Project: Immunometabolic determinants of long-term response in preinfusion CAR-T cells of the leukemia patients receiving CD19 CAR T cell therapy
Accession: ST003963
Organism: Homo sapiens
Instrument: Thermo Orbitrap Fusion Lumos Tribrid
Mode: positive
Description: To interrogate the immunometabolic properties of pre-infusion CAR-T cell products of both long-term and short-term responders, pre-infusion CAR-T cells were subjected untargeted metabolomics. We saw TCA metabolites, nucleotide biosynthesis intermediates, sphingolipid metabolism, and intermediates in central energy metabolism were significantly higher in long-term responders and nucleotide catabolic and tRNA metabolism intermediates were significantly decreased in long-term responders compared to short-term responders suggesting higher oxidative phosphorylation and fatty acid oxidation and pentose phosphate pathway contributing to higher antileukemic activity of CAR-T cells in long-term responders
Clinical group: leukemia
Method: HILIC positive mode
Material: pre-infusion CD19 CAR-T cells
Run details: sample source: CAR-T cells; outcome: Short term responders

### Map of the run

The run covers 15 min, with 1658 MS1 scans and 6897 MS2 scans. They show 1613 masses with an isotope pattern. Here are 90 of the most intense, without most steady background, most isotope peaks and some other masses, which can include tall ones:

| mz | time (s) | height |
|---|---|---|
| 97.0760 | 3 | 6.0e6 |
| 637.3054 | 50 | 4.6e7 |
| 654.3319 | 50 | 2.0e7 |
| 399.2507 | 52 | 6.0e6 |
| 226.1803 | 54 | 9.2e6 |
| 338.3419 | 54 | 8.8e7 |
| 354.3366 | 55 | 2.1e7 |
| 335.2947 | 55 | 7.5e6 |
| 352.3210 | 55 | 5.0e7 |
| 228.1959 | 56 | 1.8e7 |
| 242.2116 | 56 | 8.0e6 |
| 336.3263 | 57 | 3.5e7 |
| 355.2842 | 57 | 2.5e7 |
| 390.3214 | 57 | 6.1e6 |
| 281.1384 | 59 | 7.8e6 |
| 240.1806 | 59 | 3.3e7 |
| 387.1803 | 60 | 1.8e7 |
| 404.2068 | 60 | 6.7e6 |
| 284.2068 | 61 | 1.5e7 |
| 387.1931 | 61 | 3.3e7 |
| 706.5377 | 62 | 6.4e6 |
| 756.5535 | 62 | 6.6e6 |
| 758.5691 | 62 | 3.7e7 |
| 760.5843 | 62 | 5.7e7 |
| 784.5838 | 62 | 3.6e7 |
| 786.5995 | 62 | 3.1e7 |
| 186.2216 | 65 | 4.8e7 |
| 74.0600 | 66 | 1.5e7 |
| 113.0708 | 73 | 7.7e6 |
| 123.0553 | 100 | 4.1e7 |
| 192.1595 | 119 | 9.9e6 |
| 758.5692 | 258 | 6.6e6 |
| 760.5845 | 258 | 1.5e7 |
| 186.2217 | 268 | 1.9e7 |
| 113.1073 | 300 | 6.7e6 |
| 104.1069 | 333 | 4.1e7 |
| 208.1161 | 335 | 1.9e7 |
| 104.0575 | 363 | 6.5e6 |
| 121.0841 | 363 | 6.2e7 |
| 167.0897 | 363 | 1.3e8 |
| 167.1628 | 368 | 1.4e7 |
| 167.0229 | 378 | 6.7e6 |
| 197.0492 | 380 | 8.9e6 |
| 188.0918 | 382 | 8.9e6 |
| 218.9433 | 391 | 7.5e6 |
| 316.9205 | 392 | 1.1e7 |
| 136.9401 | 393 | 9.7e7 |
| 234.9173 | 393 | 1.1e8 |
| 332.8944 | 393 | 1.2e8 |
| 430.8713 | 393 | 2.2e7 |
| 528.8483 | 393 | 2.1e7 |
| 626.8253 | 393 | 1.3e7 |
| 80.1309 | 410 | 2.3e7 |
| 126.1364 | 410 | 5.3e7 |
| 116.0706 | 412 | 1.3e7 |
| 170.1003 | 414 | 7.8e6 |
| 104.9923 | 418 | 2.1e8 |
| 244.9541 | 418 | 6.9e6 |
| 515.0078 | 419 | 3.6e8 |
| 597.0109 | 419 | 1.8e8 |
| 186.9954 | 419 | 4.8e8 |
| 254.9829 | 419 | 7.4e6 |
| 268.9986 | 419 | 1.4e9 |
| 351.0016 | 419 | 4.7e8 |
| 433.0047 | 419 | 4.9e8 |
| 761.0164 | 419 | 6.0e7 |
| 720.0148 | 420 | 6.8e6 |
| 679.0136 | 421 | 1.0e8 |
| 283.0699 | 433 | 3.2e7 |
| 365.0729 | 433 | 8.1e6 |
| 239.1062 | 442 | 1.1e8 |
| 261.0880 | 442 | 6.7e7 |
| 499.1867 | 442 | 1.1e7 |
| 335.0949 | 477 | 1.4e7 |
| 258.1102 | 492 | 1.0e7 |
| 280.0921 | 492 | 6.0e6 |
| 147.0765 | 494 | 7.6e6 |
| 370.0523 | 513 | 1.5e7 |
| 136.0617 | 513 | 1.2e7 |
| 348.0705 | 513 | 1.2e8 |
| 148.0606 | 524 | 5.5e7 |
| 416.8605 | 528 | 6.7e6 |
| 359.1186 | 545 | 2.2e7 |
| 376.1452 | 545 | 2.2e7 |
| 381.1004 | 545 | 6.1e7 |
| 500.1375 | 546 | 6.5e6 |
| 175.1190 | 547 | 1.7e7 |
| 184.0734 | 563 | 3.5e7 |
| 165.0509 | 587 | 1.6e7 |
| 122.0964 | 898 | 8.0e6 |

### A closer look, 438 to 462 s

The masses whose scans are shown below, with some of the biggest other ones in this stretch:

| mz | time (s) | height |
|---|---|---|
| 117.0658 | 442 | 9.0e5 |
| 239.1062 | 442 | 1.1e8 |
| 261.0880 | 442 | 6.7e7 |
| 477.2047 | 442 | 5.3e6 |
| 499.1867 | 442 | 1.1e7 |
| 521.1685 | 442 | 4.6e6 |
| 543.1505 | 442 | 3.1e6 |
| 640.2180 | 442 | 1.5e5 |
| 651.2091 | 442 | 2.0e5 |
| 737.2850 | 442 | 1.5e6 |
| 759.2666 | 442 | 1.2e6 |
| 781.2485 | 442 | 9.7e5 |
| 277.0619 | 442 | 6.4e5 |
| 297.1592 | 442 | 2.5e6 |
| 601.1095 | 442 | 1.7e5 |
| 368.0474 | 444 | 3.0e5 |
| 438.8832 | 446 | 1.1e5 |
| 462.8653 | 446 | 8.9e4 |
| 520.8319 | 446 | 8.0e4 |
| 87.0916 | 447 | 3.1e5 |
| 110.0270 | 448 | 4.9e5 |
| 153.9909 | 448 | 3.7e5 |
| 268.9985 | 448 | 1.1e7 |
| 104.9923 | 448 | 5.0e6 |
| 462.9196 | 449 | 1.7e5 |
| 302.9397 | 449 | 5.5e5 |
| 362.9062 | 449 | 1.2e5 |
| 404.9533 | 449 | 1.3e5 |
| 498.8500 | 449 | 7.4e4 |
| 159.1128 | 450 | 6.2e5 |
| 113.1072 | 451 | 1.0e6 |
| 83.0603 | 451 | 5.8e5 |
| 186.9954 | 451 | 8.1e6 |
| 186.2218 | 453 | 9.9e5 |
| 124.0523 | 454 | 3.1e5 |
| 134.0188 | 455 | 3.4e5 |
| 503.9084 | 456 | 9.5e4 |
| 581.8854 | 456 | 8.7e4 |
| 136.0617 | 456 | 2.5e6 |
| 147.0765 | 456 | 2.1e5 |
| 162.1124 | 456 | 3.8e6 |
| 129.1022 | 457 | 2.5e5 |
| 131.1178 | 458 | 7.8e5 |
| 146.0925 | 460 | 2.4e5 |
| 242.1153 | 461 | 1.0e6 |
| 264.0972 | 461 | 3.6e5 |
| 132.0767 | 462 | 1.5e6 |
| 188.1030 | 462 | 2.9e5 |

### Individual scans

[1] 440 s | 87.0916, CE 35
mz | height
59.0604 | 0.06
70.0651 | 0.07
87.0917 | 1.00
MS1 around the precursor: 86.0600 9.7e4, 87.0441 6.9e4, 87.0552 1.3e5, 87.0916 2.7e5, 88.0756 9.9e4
Likely Piperazine, C1CNCCN1 (C4H10N2, [M+H]+). Confidence 0.79.
Candidates for C4H10N2 [M+H]+, with the chance of each:
- Piperazine, C1CNCCN1 (0.79)
- not listed (0.21)
Assigned peaks:
- 59.0604 C2H7N2+ (loss of C2H4)
- 70.0651 C4H8N+ (loss of NH3)
- 87.0917 C4H11N2+ (precursor)

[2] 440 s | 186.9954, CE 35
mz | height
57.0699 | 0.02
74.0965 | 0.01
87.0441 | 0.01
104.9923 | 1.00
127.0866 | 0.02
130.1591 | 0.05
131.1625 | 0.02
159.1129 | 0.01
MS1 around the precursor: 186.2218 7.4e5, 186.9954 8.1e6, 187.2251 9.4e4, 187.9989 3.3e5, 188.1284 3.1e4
Likely salt cluster ion: C4H6O4Na3+. This scan alone may not settle the call. Confidence 0.93.

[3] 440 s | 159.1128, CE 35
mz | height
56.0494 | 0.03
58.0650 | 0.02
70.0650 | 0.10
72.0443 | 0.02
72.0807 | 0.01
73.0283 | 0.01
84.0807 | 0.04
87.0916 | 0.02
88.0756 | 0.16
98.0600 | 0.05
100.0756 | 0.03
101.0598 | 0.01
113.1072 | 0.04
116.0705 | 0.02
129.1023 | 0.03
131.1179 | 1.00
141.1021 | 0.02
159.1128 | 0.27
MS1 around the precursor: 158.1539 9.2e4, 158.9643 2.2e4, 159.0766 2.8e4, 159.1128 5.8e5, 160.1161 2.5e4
Likely 4-(2-hydroxyethyl)piperazine-1-carbaldehyde, O=CN1CCN(CCO)CC1 (C7H14N2O2, [M+H]+). Confidence 0.74. Class: Diazinanes.
Candidates for C7H14N2O2 [M+H]+, with the chance of each:
- 4-(2-hydroxyethyl)piperazine-1-carbaldehyde, O=CN1CCN(CCO)CC1 (0.74)
- 1-(2-hydroxyethyl)-3-methylpiperazin-2-one, CC1NCCN(CCO)C1=O (0.03)
- not listed (0.23)
Assigned peaks:
- 70.0650 C4H8N+ (loss of C3H7NO2)
- 88.0756 C4H10NO+ (loss of C3H5NO)
- 98.0600 C5H8NO+ (loss of C2H7NO)
- 113.1072 C6H13N2+ (loss of CH2O2)
- 131.1179 C6H15N2O+ (loss of CO)
- 159.1128 C7H15N2O2+ (precursor)

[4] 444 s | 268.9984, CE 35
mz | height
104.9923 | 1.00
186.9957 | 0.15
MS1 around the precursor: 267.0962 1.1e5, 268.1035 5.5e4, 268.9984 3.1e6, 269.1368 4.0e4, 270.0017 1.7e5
Likely salt cluster ion: C6H9O6Na4+. Confidence 0.97.

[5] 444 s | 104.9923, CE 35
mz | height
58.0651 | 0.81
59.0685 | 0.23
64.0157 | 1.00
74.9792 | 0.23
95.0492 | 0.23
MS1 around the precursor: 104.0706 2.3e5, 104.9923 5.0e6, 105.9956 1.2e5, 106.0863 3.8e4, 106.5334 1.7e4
No confident match or formula.

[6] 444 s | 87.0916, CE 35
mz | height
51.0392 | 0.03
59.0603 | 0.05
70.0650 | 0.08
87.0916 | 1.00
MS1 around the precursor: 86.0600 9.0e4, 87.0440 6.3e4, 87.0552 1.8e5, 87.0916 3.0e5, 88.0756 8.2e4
Ion C4H11N2+, likely [M+H]+ of C4H10N2; structure open. Confidence 0.86.
Assigned peaks:
- 59.0603 C2H7N2+ (loss of C2H4)
- 70.0650 C4H8N+ (loss of NH3)
- 87.0916 C4H11N2+ (precursor)

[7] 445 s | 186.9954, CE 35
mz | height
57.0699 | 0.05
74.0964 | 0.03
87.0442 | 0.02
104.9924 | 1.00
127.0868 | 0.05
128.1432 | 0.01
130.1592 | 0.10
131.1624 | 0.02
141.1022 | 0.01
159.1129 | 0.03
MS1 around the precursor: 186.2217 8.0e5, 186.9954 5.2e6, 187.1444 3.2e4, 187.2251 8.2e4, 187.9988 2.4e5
No annotation.

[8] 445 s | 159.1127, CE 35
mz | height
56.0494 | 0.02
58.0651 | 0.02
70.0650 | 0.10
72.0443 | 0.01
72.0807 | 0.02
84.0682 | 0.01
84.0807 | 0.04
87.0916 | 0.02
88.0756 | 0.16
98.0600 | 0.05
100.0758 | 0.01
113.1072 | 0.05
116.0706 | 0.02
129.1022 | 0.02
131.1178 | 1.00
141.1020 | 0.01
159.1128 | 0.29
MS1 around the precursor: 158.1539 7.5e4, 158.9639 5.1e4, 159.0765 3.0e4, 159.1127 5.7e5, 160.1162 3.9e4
Likely 4-(2-hydroxyethyl)piperazine-1-carbaldehyde, O=CN1CCN(CCO)CC1 (C7H14N2O2, [M+H]+). Confidence 0.74. Class: Diazinanes.
Candidates for C7H14N2O2 [M+H]+, with the chance of each:
- 4-(2-hydroxyethyl)piperazine-1-carbaldehyde, O=CN1CCN(CCO)CC1 (0.74)
- 1-(2-hydroxyethyl)-3-methylpiperazin-2-one, CC1NCCN(CCO)C1=O (0.03)
- not listed (0.23)
Assigned peaks:
- 70.0650 C4H8N+ (loss of C3H7NO2)
- 88.0756 C4H10NO+ (loss of C3H5NO)
- 98.0600 C5H8NO+ (loss of C2H7NO)
- 113.1072 C6H13N2+ (loss of CH2O2)
- 131.1178 C6H15N2O+ (loss of CO)
- 159.1128 C7H15N2O2+ (precursor)

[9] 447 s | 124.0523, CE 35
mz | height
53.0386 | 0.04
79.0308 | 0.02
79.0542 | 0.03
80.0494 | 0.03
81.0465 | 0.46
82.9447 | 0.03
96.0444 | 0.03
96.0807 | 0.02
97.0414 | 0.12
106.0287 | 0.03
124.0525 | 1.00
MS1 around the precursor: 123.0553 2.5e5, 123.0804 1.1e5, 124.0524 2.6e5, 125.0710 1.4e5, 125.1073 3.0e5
Neutral losses: HCN to 97.0414, HNCO to 81.0465. By mass alone: 96.0444 C5H6NO+, 80.0494 C5H6N+, 79.0542 C6H7+, 53.0386 C4H5+.

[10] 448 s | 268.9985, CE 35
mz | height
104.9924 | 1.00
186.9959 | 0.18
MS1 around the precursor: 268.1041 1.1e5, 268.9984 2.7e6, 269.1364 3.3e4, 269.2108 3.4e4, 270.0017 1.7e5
Likely salt cluster ion: C6H9O6Na4+. Confidence 0.97.

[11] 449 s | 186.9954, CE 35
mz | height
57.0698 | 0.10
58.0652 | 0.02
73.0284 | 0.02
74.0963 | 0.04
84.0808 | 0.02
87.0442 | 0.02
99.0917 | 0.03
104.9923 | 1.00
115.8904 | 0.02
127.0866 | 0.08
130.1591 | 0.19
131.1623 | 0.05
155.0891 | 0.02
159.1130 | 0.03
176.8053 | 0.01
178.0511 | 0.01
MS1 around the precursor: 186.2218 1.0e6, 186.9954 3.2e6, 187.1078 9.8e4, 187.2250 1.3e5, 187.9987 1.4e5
No confident match or formula.

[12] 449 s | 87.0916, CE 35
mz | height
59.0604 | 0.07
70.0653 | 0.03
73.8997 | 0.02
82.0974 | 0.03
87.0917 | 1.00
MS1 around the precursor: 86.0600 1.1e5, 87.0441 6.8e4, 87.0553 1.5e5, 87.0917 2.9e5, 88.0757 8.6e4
Ion C4H11N2+, likely [M+H]+ of C4H10N2; structure open. Confidence 0.73.
Candidates, with the chance of each:
- pyrrolidin-3-amine, NC1CCNC1 as [M+H]+ (0.04)
- 1-methylazetidin-1-ium-1-amine, C[N+]1(N)CCC1 as [M]+ (0.04)
- (3-methylaziridin-2-yl)methanamine, CC1NC1CN as [M+H]+ (0.04)
- 1-Aziridineethanamine, NCCN1CC1 as [M+H]+ (0.04)
- not listed (0.84)
Assigned peaks:
- 59.0604 C2H7N2+ (loss of C2H4)
- 70.0653 C4H8N+ (loss of NH3)
- 87.0917 C4H11N2+ (precursor)

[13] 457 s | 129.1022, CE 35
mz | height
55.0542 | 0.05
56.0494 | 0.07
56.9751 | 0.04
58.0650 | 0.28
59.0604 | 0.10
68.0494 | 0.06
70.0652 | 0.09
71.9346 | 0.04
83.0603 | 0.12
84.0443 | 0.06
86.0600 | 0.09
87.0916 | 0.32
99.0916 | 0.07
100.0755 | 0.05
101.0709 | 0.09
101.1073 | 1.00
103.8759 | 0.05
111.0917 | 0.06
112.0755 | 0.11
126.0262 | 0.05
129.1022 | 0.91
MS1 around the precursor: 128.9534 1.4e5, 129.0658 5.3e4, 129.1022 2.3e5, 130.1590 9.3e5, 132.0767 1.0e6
Ion C6H13N2O+, likely [M+H]+ of C6H12N2O; structure open. Confidence 0.97.
Candidates for C6H12N2O [M+H]+, with the chance of each:
- 4-methylpiperazine-1-carbaldehyde, CN1CCN(C=O)CC1 (0.35)
- 1-Acetylpiperazine, CC(=O)N1CCNCC1 (0.04)
- not listed (0.61)
Assigned peaks:
- 55.0542 C4H7+ (loss of C2H6N2O)
- 56.0494 C3H6N+ (loss of C3H7NO)
- 58.0650 C3H8N+ (loss of C3H5NO)
- 59.0604 C2H7N2+ (loss of C4H6O)
- 68.0494 C4H6N+ (loss of C2H7NO)
- 70.0652 C4H8N+ (loss of C2H5NO)
- 83.0603 C4H7N2+ (loss of C2H6O)
- 84.0443 C4H6NO+ (loss of C2H7N)
- 86.0600 C4H8NO+ (loss of C2H5N)
- 87.0916 C4H11N2+ (loss of C2H2O)
- 99.0916 C5H11N2+ (loss of CH2O)
- 100.0755 C5H10NO+ (loss of CH3N)
- 101.0709 C4H9N2O+ (loss of C2H4)
- 101.1073 C5H13N2+ (loss of CO)
- 111.0917 C6H11N2+ (loss of H2O)
- 112.0755 C6H10NO+ (loss of NH3)
- 129.1022 C6H13N2O+ (precursor)

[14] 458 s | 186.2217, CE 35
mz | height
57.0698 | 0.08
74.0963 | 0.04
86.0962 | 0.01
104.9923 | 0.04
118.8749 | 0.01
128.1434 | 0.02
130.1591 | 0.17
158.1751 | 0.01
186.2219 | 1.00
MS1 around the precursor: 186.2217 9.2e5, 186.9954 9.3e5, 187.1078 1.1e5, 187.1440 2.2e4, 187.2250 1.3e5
Composition C12H28N+; not identified further. Confidence 1.00. Class: Organonitrogen compounds.
Assigned peaks:
- 57.0698 C4H9+
- 74.0963 C4H12N+
- 128.1434 C8H18N+ (loss of C4H10)
- 130.1591 C8H20N+ (loss of C4H8)
- 186.2219 C12H28N+ (precursor)

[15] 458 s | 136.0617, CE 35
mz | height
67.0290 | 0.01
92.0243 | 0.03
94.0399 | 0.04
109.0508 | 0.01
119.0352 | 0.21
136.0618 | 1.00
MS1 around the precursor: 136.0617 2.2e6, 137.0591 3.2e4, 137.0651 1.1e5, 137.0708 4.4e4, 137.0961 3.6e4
Putatively Adenine (C5H5N5, [M+H]+): Nc1ncnc2[nH]cnc12. (Imidazopyrimidines).
Assigned peaks:
- 67.0290 C3H3N2+ (loss of C2H3N3)
- 92.0243 C4H2N3+ (loss of CH4N2)
- 94.0399 C4H4N3+ (loss of CH2N2)
- 109.0508 C4H5N4+ (loss of HCN)
- 119.0352 C5H3N4+ (loss of NH3)
- 136.0618 C5H6N5+ (precursor)

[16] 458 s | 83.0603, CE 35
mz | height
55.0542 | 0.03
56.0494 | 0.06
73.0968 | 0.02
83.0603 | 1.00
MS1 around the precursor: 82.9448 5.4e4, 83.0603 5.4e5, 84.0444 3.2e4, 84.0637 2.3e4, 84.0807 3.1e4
Composition C4H7N2+; not identified further. May be an in-source fragment. Confidence 1.00.
Assigned peaks:
- 56.0494 C3H6N+ (loss of HCN)
- 83.0603 C4H7N2+ (precursor)

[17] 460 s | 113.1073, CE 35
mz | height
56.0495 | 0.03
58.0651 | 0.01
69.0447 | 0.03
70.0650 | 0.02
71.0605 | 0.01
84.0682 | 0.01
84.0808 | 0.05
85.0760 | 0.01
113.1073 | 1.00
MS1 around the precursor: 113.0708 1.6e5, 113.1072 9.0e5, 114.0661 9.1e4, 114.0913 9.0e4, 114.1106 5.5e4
Level 2: 1,4-Diazabicyclo[2.2.2]octane | C6H12N2 | [M+H]+ | N12CCN(CC1)CC2. Belongs to Organoheterocyclic compounds > Diazinanes.
Assigned peaks:
- 56.0495 C3H6N+ (loss of C3H7N)
- 58.0651 C3H8N+ (loss of C3H5N)
- 70.0650 C4H8N+ (loss of C2H5N)
- 84.0808 C5H10N+ (loss of CH3N)
- 113.1073 C6H13N2+ (precursor)

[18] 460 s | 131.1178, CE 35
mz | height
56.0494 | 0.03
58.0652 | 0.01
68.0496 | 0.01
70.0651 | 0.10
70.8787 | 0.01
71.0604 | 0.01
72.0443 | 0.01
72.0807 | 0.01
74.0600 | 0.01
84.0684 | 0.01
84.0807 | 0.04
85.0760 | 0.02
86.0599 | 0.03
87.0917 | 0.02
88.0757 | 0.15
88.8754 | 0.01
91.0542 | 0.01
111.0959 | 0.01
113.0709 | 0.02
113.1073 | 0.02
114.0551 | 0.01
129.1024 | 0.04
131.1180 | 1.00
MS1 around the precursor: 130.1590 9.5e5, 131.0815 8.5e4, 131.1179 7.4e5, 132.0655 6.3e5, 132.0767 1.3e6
Level 3: C6H14N2O | [M+H]+ | 1-Piperazineethanol or isomer | OCCN1CCNCC1.
Assigned peaks:
- 56.0494 C3H6N+ (loss of C3H9NO)
- 58.0652 C3H8N+ (loss of C3H7NO)
- 70.0651 C4H8N+ (loss of C2H7NO)
- 84.0807 C5H10N+ (loss of CH5NO)
- 88.0757 C4H10NO+ (loss of C2H5N)
- 113.1073 C6H13N2+ (loss of H2O)
- 131.1180 C6H15N2O+ (precursor)

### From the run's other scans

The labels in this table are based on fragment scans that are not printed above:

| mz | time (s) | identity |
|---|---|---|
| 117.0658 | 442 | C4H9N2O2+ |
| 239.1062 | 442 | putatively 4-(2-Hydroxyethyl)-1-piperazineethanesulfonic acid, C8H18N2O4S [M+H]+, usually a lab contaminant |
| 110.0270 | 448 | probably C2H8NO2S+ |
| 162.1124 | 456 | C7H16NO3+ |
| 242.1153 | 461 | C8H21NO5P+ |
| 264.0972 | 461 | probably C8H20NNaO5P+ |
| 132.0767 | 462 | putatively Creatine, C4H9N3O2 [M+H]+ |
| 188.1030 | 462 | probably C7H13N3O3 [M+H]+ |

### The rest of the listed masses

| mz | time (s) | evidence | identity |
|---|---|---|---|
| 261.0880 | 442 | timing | probably [M+Na]+ of the molecule that gives 239.1062 (C8H18N2O4S), usually a lab contaminant |
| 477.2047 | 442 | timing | probably [2M+H]+ of the molecule that gives 239.1062 (C8H18N2O4S), usually a lab contaminant |
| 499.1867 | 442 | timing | probably [2M+Na]+ of the molecule that gives 239.1062 (C8H18N2O4S), usually a lab contaminant |
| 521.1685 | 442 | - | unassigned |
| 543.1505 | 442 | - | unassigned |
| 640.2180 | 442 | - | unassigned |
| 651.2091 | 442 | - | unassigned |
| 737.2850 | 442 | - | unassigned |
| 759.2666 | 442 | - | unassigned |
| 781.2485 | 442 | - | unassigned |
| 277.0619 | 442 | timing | probably [M+K]+ of the molecule that gives 239.1062 (C8H18N2O4S), usually a lab contaminant |
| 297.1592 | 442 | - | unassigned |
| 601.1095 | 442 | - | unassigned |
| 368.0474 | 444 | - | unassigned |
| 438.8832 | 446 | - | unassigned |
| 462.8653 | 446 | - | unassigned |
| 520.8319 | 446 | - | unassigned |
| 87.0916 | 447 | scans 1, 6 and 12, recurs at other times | likely Piperazine, C4H10N2 [M+H]+ (perhaps background, or a peak's tail) |
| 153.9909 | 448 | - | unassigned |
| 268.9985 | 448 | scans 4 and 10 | probably a salt cluster ion |
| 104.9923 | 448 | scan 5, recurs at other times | unassigned (perhaps background, or a peak's tail) |
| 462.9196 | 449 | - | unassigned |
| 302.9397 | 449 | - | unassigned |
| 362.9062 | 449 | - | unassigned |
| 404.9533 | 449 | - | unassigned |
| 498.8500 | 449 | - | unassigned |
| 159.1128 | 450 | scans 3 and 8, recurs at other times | likely 4-(2-hydroxyethyl)piperazine-1-carbaldehyde, C7H14N2O2 [M+H]+, usually a lab contaminant (perhaps background, or a peak's tail) |
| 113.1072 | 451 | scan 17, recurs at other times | putatively 1,4-Diazabicyclo[2.2.2]octane, C6H12N2 [M+H]+, usually a lab contaminant (perhaps background, or a peak's tail) |
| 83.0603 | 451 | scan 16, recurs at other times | C4H7N2+ (perhaps background, or a peak's tail) |
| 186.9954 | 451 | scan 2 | probably a salt cluster ion |
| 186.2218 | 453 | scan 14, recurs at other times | C12H28N+ (perhaps background, or a peak's tail) |
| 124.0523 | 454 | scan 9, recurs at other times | unassigned (perhaps background, or a peak's tail) |
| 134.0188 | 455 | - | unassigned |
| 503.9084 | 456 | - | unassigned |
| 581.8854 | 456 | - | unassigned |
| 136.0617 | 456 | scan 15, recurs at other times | putatively Adenine, C5H5N5 [M+H]+ (perhaps background, or a peak's tail) |
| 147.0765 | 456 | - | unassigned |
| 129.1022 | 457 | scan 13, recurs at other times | probably C6H12N2O [M+H]+ (perhaps background, or a peak's tail) |
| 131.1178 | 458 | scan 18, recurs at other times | tentatively 1-Piperazineethanol or an isomer, C6H14N2O [M+H]+, usually a lab contaminant (perhaps background, or a peak's tail) |
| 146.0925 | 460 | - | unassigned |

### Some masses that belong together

- At 442 s, 5 masses probably come from one molecule, putatively 4-(2-Hydroxyethyl)-1-piperazineethanesulfonic acid (C8H18N2O4S), usually a lab contaminant: 239.1062 [M+H]+, 261.0880 [M+Na]+, 277.0619 [M+K]+, 477.2047 [2M+H]+ and 499.1867 [2M+Na]+.